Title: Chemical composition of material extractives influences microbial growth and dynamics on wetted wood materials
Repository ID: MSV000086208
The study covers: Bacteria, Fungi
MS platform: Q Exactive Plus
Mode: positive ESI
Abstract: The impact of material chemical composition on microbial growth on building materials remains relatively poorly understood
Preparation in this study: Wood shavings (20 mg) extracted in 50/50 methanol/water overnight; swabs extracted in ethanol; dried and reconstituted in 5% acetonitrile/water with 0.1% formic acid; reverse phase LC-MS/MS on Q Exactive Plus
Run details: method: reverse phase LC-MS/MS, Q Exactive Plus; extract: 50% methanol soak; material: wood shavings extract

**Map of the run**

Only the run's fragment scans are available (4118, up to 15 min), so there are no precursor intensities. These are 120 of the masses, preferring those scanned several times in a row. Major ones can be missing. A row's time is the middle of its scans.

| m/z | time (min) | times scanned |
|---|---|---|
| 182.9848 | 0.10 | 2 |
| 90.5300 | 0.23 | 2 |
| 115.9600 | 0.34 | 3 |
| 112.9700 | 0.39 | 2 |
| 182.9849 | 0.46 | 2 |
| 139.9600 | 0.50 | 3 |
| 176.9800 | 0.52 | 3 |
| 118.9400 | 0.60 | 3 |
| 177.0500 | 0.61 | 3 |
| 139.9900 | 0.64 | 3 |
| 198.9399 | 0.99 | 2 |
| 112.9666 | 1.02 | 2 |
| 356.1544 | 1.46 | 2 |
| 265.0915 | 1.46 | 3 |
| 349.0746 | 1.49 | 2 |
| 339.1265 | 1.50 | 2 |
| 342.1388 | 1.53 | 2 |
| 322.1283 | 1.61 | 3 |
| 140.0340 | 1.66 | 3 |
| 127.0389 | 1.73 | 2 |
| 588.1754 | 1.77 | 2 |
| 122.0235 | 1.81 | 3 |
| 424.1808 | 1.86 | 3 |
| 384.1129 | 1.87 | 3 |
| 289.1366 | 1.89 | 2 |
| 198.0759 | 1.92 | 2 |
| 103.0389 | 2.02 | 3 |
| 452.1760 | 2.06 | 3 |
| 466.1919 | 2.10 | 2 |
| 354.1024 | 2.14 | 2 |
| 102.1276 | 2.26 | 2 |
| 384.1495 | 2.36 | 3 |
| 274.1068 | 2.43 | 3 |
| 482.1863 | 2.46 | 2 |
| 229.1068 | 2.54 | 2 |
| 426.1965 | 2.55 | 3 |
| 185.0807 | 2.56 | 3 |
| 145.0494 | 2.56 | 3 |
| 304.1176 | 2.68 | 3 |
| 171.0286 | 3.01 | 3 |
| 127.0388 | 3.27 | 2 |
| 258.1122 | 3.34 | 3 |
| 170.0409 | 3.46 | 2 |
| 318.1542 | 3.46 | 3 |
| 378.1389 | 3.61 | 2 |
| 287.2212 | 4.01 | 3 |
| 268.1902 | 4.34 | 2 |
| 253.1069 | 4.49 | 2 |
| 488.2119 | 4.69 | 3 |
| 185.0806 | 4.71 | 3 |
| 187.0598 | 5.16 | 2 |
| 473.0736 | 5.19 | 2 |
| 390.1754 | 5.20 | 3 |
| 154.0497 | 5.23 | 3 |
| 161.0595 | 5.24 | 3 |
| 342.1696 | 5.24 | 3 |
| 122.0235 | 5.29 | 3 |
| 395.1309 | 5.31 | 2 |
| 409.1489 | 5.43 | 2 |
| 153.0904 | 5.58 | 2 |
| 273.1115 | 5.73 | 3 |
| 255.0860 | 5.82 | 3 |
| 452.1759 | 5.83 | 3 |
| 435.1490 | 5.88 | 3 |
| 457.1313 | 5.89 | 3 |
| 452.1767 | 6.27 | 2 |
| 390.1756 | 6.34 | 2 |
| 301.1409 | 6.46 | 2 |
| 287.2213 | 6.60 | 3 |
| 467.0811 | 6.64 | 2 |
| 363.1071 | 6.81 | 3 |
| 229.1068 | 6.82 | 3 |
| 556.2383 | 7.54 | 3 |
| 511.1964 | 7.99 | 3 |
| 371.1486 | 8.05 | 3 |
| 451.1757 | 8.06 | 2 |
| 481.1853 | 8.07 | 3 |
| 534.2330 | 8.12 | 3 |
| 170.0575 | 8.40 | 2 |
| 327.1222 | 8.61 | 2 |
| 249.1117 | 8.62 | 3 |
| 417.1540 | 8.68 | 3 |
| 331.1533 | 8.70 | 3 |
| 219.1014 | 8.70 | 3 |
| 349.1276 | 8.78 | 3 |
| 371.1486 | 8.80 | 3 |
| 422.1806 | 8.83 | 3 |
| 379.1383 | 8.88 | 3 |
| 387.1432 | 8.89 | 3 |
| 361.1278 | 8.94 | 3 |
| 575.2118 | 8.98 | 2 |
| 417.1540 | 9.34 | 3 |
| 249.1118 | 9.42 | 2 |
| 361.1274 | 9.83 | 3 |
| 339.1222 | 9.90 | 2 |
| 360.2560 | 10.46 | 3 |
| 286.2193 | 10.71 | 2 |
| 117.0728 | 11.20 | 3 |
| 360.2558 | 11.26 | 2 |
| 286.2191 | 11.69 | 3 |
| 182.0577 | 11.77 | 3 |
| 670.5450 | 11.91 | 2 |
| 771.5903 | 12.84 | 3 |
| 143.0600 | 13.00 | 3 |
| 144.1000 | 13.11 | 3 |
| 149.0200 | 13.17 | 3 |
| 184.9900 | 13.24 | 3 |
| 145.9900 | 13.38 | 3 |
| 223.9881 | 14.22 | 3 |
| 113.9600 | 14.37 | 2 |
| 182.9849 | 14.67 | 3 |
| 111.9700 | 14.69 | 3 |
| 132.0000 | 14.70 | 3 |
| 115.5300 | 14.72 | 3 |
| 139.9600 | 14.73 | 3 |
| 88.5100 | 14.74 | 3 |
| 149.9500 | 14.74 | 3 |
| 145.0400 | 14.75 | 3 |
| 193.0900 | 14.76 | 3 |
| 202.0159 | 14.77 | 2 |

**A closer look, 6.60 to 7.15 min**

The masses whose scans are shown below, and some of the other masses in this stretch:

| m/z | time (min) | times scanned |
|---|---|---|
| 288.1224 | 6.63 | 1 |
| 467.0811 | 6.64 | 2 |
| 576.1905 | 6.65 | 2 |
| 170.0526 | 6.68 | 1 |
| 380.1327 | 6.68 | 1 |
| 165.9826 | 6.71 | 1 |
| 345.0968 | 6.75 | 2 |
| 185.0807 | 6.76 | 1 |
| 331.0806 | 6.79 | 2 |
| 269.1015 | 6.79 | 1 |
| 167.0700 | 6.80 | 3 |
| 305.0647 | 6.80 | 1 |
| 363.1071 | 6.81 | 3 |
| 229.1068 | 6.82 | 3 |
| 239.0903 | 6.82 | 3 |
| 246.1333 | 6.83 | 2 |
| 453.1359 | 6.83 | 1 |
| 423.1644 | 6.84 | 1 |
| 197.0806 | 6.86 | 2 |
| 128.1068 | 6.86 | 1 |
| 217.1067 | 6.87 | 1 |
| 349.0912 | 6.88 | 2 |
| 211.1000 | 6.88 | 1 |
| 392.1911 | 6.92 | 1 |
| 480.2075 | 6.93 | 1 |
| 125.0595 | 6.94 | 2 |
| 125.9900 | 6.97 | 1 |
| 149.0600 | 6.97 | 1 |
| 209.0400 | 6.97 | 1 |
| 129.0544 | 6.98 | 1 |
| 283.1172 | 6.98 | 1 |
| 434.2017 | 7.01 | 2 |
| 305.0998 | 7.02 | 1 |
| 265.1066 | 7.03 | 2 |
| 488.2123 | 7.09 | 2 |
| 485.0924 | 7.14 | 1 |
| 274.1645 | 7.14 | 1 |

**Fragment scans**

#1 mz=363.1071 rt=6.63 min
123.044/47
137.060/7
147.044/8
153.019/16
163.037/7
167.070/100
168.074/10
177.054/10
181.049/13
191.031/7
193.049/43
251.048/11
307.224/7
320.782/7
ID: Ion C18H19O8+, likely [M+H]+ of C18H18O8; structure open.
Peaks: 123.044 = C7H7O2+; 137.060 = C8H9O2+; 147.044 = C9H7O2+; 153.019 = C7H5O4+; 167.070 = C9H11O3+ loss of C9H8O5; 177.054 = C10H9O3+ loss of C8H10O5; 181.049 = C9H9O4+ loss of C9H10O4; 193.049 = C10H9O4+ loss of C8H10O4

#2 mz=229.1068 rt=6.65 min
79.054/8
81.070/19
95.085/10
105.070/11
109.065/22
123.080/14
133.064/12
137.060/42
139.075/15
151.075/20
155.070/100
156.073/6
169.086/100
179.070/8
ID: Ion C11H17O5+, likely [M+H]+ of C11H16O5; structure open.
Peaks: 79.054 = C6H7+ loss of C5H10O5; 81.070 = C6H9+ loss of C5H8O5; 95.085 = C7H11+ loss of C4H6O5; 105.070 = C8H9+ loss of C3H8O5; 109.065 = C7H9O+ loss of C4H8O4; 123.080 = C8H11O+ loss of C3H6O4; 133.064 = C9H9O+; 137.060 = C8H9O2+ loss of C3H8O3; 139.075 = C8H11O2+ loss of C3H6O3; 151.075 = C9H11O2+ loss of C2H6O3; 155.070 = C8H11O3+ loss of C3H6O2; 169.086 = C9H13O3+ loss of C2H4O2; 179.070 = C10H11O3+

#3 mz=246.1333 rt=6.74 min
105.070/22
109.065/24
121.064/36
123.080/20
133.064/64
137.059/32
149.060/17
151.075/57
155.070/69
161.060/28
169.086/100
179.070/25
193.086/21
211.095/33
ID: Elutes with scan 2, and together they fit one molecule, C11H16O5, as [M+H]+ there and [M+NH4]+ here. The ion is then C11H20NO5+.
Peaks: 105.070 = C8H9+; 109.065 = C7H9O+ loss of C4H11NO4; 121.064 = C8H9O+; 123.080 = C8H11O+ loss of C3H9NO4; 133.064 = C9H9O+; 137.059 = C8H9O2+; 149.060 = C9H9O2+; 151.075 = C9H11O2+; 155.070 = C8H11O3+ loss of C3H9NO2; 161.060 = C10H9O2+; 169.086 = C9H13O3+ loss of C2H7NO2; 179.070 = C10H11O3+; 193.086 = C11H13O3+ loss of 2 H2O + NH3; 211.095 = C11H15O4+ loss of H2O + NH3

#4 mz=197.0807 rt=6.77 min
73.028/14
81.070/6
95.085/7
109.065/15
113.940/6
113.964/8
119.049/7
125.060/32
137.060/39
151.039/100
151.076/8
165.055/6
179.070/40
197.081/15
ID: Composition C10H13O4+; not identified further.
Peaks: 73.028 = C3H5O2+ loss of C7H8O2; 81.070 = C6H9+ loss of C4H4O4; 95.085 = C7H11+ loss of C3H2O4; 109.065 = C7H9O+ loss of C3H4O3; 119.049 = C8H7O+ loss of C2H6O3; 125.060 = C7H9O2+ loss of C3H4O2; 137.060 = C8H9O2+ loss of C2H4O2; 151.039 = C8H7O3+ loss of C2H6O; 151.076 = C9H11O2+ loss of CH2O2; 165.055 = C9H9O3+ loss of CH4O; 179.070 = C10H11O3+ loss of H2O; 197.081 = C10H13O4+ precursor

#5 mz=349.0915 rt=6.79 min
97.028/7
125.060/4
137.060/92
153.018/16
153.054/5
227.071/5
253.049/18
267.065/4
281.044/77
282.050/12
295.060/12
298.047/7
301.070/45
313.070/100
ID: Ion C17H17O8+, likely [M+H]+ of C17H16O8; structure open.
Peaks: 97.028 = C5H5O2+; 125.060 = C7H9O2+; 137.060 = C8H9O2+; 153.018 = C7H5O4+ loss of C10H12O4; 153.054 = C8H9O3+ loss of C9H8O5; 227.071 = C14H11O3+ loss of C3H6O5; 253.049 = C15H9O4+; 267.065 = C16H11O4+; 281.044 = C16H9O5+; 295.060 = C17H11O5+ loss of 3 H2O; 301.070 = C16H13O6+ loss of CH4O2; 313.070 = C17H13O6+ loss of 2 H2O

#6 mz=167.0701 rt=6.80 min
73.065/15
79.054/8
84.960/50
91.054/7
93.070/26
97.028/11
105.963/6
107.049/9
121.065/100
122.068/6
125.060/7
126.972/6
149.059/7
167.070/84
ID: Ion C9H11O3+, likely [M+H]+ of C9H10O3; structure open.
Peaks: 79.054 = C6H7+ loss of C3H4O3; 91.054 = C7H7+ loss of C2H4O3; 93.070 = C7H9+ loss of C2H2O3; 97.028 = C5H5O2+ loss of C4H6O; 107.049 = C7H7O+ loss of C2H4O2; 121.065 = C8H9O+ loss of CH2O2; 125.060 = C7H9O2+ loss of C2H2O; 149.059 = C9H9O2+ loss of H2O; 167.070 = C9H11O3+ precursor

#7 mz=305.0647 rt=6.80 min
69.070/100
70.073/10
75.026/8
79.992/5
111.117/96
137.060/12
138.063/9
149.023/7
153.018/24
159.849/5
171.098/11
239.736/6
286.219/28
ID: Composition C15H13O7+; not identified further. This scan alone may not settle the call.

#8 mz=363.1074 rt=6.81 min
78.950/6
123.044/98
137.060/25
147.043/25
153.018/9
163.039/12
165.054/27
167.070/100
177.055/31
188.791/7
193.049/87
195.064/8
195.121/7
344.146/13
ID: Composition C18H19O8+; not identified further.
Peaks: 123.044 = C7H7O2+; 137.060 = C8H9O2+; 147.043 = C9H7O2+; 153.018 = C7H5O4+; 163.039 = C9H7O3+; 165.054 = C9H9O3+ loss of C9H10O5; 167.070 = C9H11O3+ loss of C9H8O5; 177.055 = C10H9O3+ loss of C8H10O5; 193.049 = C10H9O4+ loss of C8H10O4; 195.064 = C10H11O4+ loss of C8H8O4

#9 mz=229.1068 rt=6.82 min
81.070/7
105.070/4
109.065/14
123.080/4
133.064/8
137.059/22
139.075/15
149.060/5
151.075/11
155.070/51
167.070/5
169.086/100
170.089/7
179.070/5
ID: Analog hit: 1-(2-hydroxy-4,6-dimethoxyphenyl)-2-methoxyethan-1-one | COCC(=O)c1c(O)cc(OC)cc1OC | [M+H]+ | delta +2.0157 | +H2. Likely C11H16O5, observed as [M+H]+. The link is tentative.
Peaks: 81.070 = C6H9+ loss of C5H8O5; 109.065 = C7H9O+ loss of C4H8O4; 123.080 = C8H11O+ loss of C3H6O4; 137.059 = C8H9O2+ loss of C3H8O3; 139.075 = C8H11O2+ loss of C3H6O3; 151.075 = C9H11O2+ loss of C2H6O3; 155.070 = C8H11O3+ loss of C3H6O2; 167.070 = C9H11O3+ loss of C2H6O2; 169.086 = C9H13O3+ loss of C2H4O2

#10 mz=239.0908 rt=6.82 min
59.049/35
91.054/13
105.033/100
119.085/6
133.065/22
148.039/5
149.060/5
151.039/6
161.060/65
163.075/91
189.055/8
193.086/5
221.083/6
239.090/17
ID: C12H15O5+ fits the precursor's mass; [M+H]+ of C12H14O5. Structure not assigned.
Peaks: 59.049 = C3H7O+ loss of C9H8O4; 91.054 = C7H7+ loss of C5H8O5; 105.033 = C7H5O+ loss of C5H10O4; 119.085 = C9H11+ loss of C3H4O5; 133.065 = C9H9O+ loss of C3H6O4; 149.060 = C9H9O2+ loss of C3H6O3; 151.039 = C8H7O3+ loss of C4H8O2; 161.060 = C10H9O2+ loss of C2H6O3; 163.075 = C10H11O2+ loss of C2H4O3; 189.055 = C11H9O3+; 193.086 = C11H13O3+ loss of CH2O2; 239.090 = C12H15O5+ precursor

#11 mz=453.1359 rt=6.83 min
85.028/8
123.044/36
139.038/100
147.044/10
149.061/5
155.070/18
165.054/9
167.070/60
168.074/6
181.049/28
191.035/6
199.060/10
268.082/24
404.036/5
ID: Tentatively Catechin 7-O-glucopyranoside, OCC1OC(Oc2cc(O)c3c(c2)OC(c2ccc(O)c(O)c2)C(O)C3)C(O)C(O)C1O or a related isomer (C21H24O11, [M+H]+). Likely class: Flavonoids.
Peaks: 85.028 = C4H5O2+; 123.044 = C7H7O2+; 139.038 = C7H7O3+; 147.044 = C9H7O2+; 155.070 = C8H11O3+; 165.054 = C9H9O3+; 167.070 = C9H11O3+; 181.049 = C9H9O4+; 191.035 = C10H7O4+; 199.060 = C9H11O5+
Ranked candidates for C21H24O11 [M+H]+: Catechin 7-O-glucopyranoside, OCC1OC(Oc2cc(O)c3c(c2)OC(c2ccc(O)c(O)c2)C(O)C3)C(O)C(O)C1O 15%; Catechin-5-O-glucoside, OCC1OC(Oc2cc(O)cc3c2CC(O)C(c2ccc(O)c(O)c2)O3)C(O)C(O)C1O 4%; something else 81%

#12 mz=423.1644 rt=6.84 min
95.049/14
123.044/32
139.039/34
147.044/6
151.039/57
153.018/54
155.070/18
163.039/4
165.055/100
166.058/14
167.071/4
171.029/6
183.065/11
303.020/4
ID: Composition C21H27O9+; not identified further.
Peaks: 95.049 = C6H7O+; 123.044 = C7H7O2+; 139.039 = C7H7O3+; 147.044 = C9H7O2+; 151.039 = C8H7O3+; 153.018 = C7H5O4+; 155.070 = C8H11O3+; 163.039 = C9H7O3+; 165.055 = C9H9O3+; 167.071 = C9H11O3+; 171.029 = C7H7O5+; 183.065 = C9H11O4+

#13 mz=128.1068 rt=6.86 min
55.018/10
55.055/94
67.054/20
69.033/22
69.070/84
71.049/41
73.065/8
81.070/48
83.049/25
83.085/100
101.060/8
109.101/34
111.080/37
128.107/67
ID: Composition C7H14NO+; not identified further.
Peaks: 55.018 = C3H3O+ loss of C4H11N; 55.055 = C4H7+ loss of C3H7NO; 67.054 = C5H7+ loss of C2H7NO; 69.033 = C4H5O+ loss of C3H9N; 69.070 = C5H9+ loss of C2H5NO; 71.049 = C4H7O+ loss of C3H7N; 73.065 = C4H9O+ loss of C3H5N; 81.070 = C6H9+ loss of CH5NO; 83.049 = C5H7O+ loss of C2H7N; 83.085 = C6H11+ loss of CH3NO; 111.080 = C7H11O+ loss of NH3; 128.107 = C7H14NO+ precursor

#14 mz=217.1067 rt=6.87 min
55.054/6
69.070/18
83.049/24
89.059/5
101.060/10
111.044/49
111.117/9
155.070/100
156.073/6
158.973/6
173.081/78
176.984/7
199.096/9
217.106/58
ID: Composition C10H17O5+; not identified further.
Peaks: 55.054 = C4H7+ loss of C6H10O5; 69.070 = C5H9+ loss of C5H8O5; 83.049 = C5H7O+ loss of C5H10O4; 89.059 = C4H9O2+ loss of C6H8O3; 101.060 = C5H9O2+ loss of C5H8O3; 111.044 = C6H7O2+ loss of C4H10O3; 111.117 = C8H15+ loss of C2H2O5; 155.070 = C8H11O3+ loss of C2H6O2; 173.081 = C8H13O4+ loss of C2H4O; 199.096 = C10H15O4+ loss of H2O; 217.106 = C10H17O5+ precursor

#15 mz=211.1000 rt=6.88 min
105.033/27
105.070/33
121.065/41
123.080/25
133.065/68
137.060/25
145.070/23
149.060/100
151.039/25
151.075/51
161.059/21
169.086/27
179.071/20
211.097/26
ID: By mass alone: 105.070 C8H9+. Formula: undetermined. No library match.

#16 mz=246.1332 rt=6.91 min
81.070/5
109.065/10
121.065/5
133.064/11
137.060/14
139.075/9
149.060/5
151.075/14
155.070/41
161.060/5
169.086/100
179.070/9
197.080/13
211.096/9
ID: This mass peaks at the same time as that of scan 2, and the two masses fit one molecule, C11H16O5, as [M+H]+ there and [M+NH4]+ here. The ion is then C11H20NO5+.
Peaks: 81.070 = C6H9+ loss of C5H11NO5; 109.065 = C7H9O+ loss of C4H11NO4; 121.065 = C8H9O+; 133.064 = C9H9O+; 137.060 = C8H9O2+; 139.075 = C8H11O2+ loss of C3H9NO3; 149.060 = C9H9O2+; 151.075 = C9H11O2+; 155.070 = C8H11O3+ loss of C3H9NO2; 161.060 = C10H9O2+; 169.086 = C9H13O3+ loss of C2H7NO2; 179.070 = C10H11O3+; 197.080 = C10H13O4+; 211.096 = C11H15O4+ loss of H2O + NH3

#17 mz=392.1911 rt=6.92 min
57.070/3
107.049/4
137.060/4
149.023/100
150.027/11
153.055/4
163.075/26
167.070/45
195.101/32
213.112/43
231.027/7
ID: Tentatively Dihydrosyringin, COc1cc(CCCO)cc(OC)c1OC1OC(CO)C(O)C(O)C1O or a related isomer (C17H26O9, [M+NH4]+).
Peaks: 149.023 = C8H5O3+; 163.075 = C10H11O2+; 167.070 = C9H11O3+; 195.101 = C11H15O3+ loss of C6H15NO6; 213.112 = C11H17O4+ loss of C6H13NO5
Ranked candidates for C17H26O9 [M+NH4]+: Dihydrosyringin, COc1cc(CCCO)cc(OC)c1OC1OC(CO)C(O)C(O)C1O 34%; something else 66%

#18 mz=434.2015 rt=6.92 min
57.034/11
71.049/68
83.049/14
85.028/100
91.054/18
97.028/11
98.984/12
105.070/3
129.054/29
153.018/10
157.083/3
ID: Ion C19H32NO10+, likely [M+NH4]+ of C19H28O10; structure open. Likely class: Organooxygen compounds.
Peaks: 57.034 = C3H5O+; 71.049 = C4H7O+; 83.049 = C5H7O+; 85.028 = C4H5O2+; 91.054 = C7H7+; 97.028 = C5H5O2+; 129.054 = C6H9O3+; 153.018 = C7H5O4+
Ranked candidates for C19H28O10 [M+NH4]+: hydrangeifolin I, CC1OC(OCC2OC(OCc3ccccc3)C(O)C(O)C2O)C(O)C(O)C1O 15%; CC1OC(OC2C(OCc3ccccc3)OC(CO)C(O)C2O)C(O)C(O)C1O 12%; something else 73%

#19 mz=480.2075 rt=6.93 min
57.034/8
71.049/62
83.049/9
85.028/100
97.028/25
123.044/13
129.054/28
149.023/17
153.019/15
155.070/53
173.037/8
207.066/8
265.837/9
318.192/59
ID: Ion C20H34NO12+, likely [M+NH4]+ of C20H30O12; structure open. Likely class: Organooxygen compounds.
Peaks: 57.034 = C3H5O+; 71.049 = C4H7O+; 83.049 = C5H7O+; 85.028 = C4H5O2+; 97.028 = C5H5O2+; 123.044 = C7H7O2+; 129.054 = C6H9O3+; 149.023 = C8H5O3+; 153.019 = C7H5O4+; 155.070 = C8H11O3+; 207.066 = C11H11O4+

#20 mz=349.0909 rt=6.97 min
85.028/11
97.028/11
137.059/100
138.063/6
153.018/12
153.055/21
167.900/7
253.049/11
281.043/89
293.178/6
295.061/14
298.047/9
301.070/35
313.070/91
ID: Ion C17H17O8+, likely [M+H]+ of C17H16O8; structure open.
Peaks: 85.028 = C4H5O2+; 97.028 = C5H5O2+; 137.059 = C8H9O2+; 153.018 = C7H5O4+ loss of C10H12O4; 153.055 = C8H9O3+ loss of C9H8O5; 253.049 = C15H9O4+; 281.043 = C16H9O5+; 295.061 = C17H11O5+ loss of 3 H2O; 301.070 = C16H13O6+ loss of CH4O2; 313.070 = C17H13O6+ loss of 2 H2O

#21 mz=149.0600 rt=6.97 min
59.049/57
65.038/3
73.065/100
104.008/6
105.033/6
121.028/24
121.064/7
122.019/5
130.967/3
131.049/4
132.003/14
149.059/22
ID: Composition C9H9O2+; not identified further.

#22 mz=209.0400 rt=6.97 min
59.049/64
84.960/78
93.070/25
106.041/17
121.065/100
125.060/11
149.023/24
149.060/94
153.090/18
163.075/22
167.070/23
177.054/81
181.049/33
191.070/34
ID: By mass alone: 125.060 C7H9O2+. Formula: undetermined. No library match.

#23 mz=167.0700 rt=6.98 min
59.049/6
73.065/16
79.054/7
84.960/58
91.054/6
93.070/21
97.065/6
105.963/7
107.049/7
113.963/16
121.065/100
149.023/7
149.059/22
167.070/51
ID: Composition C9H11O3+; not identified further. Possibly formed in the source.
Peaks: 59.049 = C3H7O+ loss of C6H4O2; 79.054 = C6H7+ loss of C3H4O3; 91.054 = C7H7+ loss of C2H4O3; 93.070 = C7H9+ loss of C2H2O3; 97.065 = C6H9O+ loss of C3H2O2; 107.049 = C7H7O+ loss of C2H4O2; 121.065 = C8H9O+ loss of CH2O2; 149.059 = C9H9O2+ loss of H2O; 167.070 = C9H11O3+ precursor

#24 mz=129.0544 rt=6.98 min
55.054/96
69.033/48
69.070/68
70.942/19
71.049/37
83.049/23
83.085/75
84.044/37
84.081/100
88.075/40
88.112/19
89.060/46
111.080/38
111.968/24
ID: Losses from the precursor: CH2O2 to 83.049, C2H4O2 to 69.033, C2H2O3 to 55.054. By mass alone: 89.060 C4H9O2+, 84.044 C4H6NO+, 83.049 C5H7O+, 71.049 C4H7O+, 69.070 C5H9+, 69.033 C4H5O+, 55.054 C4H7+. Possible markers: 89.060 (polyethylene glycol unit), 84.044 (glutamate or glutamine fragment). Formula: undetermined. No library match.

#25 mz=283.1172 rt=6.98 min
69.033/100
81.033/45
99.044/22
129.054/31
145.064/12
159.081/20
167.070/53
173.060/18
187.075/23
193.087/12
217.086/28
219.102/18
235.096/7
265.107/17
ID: Ion C14H19O6+, likely [M+H]+ of C14H18O6; structure open.
Peaks: 69.033 = C4H5O+; 81.033 = C5H5O+; 99.044 = C5H7O2+ loss of C9H12O4; 129.054 = C6H9O3+ loss of C8H10O3; 145.064 = C10H9O+ loss of C4H10O5; 159.081 = C11H11O+ loss of C3H8O5; 167.070 = C9H11O3+ loss of C5H8O3; 173.060 = C11H9O2+; 187.075 = C12H11O2+; 217.086 = C13H13O3+; 219.102 = C13H15O3+ loss of CH2O2 + H2O; 235.096 = C13H15O4+ loss of CH4O2; 265.107 = C14H17O5+ loss of H2O
Ranked candidates for C14H18O6 [M+H]+: COc1cc(C2OCC3C(O)OCC23)cc(OC)c1O 43%; something else 57%

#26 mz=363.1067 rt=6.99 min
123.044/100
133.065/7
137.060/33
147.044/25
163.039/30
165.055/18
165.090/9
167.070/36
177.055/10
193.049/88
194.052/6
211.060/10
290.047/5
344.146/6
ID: Composition C18H19O8+; not identified further.
Peaks: 123.044 = C7H7O2+; 133.065 = C9H9O+; 137.060 = C8H9O2+; 147.044 = C9H7O2+; 163.039 = C9H7O3+; 165.055 = C9H9O3+ loss of C9H10O5; 165.090 = C10H13O2+ loss of C8H6O6; 167.070 = C9H11O3+ loss of C9H8O5; 177.055 = C10H9O3+ loss of C8H10O5; 193.049 = C10H9O4+ loss of C8H10O4; 211.060 = C10H11O5+ loss of C8H8O3

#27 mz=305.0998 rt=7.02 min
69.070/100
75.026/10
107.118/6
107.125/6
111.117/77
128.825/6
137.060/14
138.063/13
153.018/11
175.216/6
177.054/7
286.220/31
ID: Appears at about the same time as scan 25, and together they fit one molecule, C14H18O6, as [M+H]+ there and [M+Na]+ here. The ion is then C14H18NaO6+.
Peaks: 69.070 = C5H9+; 111.117 = C8H15+ loss of C6H3NaO6; 137.060 = C8H9O2+ loss of C6H9NaO4; 153.018 = C7H5O4+ loss of C7H13NaO2; 177.054 = C10H9O3+ loss of C4H9NaO3

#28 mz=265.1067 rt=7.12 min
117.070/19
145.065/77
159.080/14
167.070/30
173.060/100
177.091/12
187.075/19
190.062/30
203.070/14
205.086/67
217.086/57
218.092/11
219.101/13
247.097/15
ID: Composition C14H17O5+; not identified further.
Peaks: 117.070 = C9H9+ loss of C5H8O5; 145.065 = C10H9O+ loss of C4H8O4; 159.080 = C11H11O+ loss of C3H6O4; 167.070 = C9H11O3+ loss of C5H6O2; 173.060 = C11H9O2+ loss of C3H8O3; 177.091 = C11H13O2+ loss of C3H4O3; 187.075 = C12H11O2+ loss of C2H6O3; 190.062 = C11H10O3+•; 203.070 = C12H11O3+ loss of C2H6O2; 205.086 = C12H13O3+ loss of C2H4O2; 217.086 = C13H13O3+ loss of CH4O2; 219.101 = C13H15O3+ loss of CH2O2; 247.097 = C14H15O4+ loss of H2O

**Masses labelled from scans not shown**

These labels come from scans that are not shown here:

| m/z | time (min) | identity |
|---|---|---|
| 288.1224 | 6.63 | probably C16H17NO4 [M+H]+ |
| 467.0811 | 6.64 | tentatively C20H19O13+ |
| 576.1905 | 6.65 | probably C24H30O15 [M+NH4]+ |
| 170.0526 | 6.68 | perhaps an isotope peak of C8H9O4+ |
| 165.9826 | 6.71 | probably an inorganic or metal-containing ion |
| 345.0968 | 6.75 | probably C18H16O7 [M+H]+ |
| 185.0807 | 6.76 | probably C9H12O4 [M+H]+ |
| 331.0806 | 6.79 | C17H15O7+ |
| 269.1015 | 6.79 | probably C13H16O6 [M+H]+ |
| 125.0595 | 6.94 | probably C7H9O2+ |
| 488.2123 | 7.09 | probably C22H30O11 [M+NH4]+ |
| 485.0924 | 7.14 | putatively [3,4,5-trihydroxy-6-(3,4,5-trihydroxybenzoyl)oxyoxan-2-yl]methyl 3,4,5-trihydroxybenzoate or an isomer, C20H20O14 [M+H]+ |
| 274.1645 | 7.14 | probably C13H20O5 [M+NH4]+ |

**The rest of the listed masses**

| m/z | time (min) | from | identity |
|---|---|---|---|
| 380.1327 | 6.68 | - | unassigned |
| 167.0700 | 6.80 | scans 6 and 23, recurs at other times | probably C9H10O3 [M+H]+ (perhaps background, or a peak's tail) |
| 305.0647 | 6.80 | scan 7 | probably C15H13O7+ |
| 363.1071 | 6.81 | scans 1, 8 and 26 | probably C18H18O8 [M+H]+ |
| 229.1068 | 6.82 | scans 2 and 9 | probably C11H16O5 [M+H]+ |
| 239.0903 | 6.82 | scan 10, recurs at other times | probably C12H14O5 [M+H]+ (perhaps background, or a peak's tail) |
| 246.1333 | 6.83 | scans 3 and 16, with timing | probably [M+NH4]+ of the molecule that gives 229.1068 (C11H16O5) |
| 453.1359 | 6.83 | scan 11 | tentatively Catechin 7-O-glucopyranoside or an isomer, C21H24O11 [M+H]+ |
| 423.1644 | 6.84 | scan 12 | C21H27O9+ |
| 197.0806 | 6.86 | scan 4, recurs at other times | C10H13O4+ (perhaps background, or a peak's tail) |
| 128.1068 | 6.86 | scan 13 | C7H14NO+ |
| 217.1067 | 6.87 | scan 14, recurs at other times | C10H17O5+ (perhaps background, or a peak's tail) |
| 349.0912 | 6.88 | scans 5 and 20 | probably C17H16O8 [M+H]+ |
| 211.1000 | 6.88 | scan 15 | unassigned |
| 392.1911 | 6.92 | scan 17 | tentatively Dihydrosyringin or an isomer, C17H26O9 [M+NH4]+ |
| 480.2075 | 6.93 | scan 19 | probably C20H30O12 [M+NH4]+ |
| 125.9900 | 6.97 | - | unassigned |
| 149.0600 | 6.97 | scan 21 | probably C9H9O2+ |
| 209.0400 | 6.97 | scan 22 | unassigned |
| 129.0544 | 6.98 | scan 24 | unassigned |
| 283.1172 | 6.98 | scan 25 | probably C14H18O6 [M+H]+ |
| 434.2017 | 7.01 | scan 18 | probably C19H28O10 [M+NH4]+ |
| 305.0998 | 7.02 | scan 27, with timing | probably [M+Na]+ of the molecule that gives 283.1172 (C14H18O6) |
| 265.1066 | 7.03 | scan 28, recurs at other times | C14H17O5+ (perhaps background, or a peak's tail) |

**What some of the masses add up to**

- At 6.82 min, 2 masses probably come from one molecule, C11H16O5: 229.1068 [M+H]+ and 246.1333 [M+NH4]+.
- At 6.98 min, 2 masses probably come from one molecule, C14H18O6: 283.1172 [M+H]+ and 305.0998 [M+Na]+.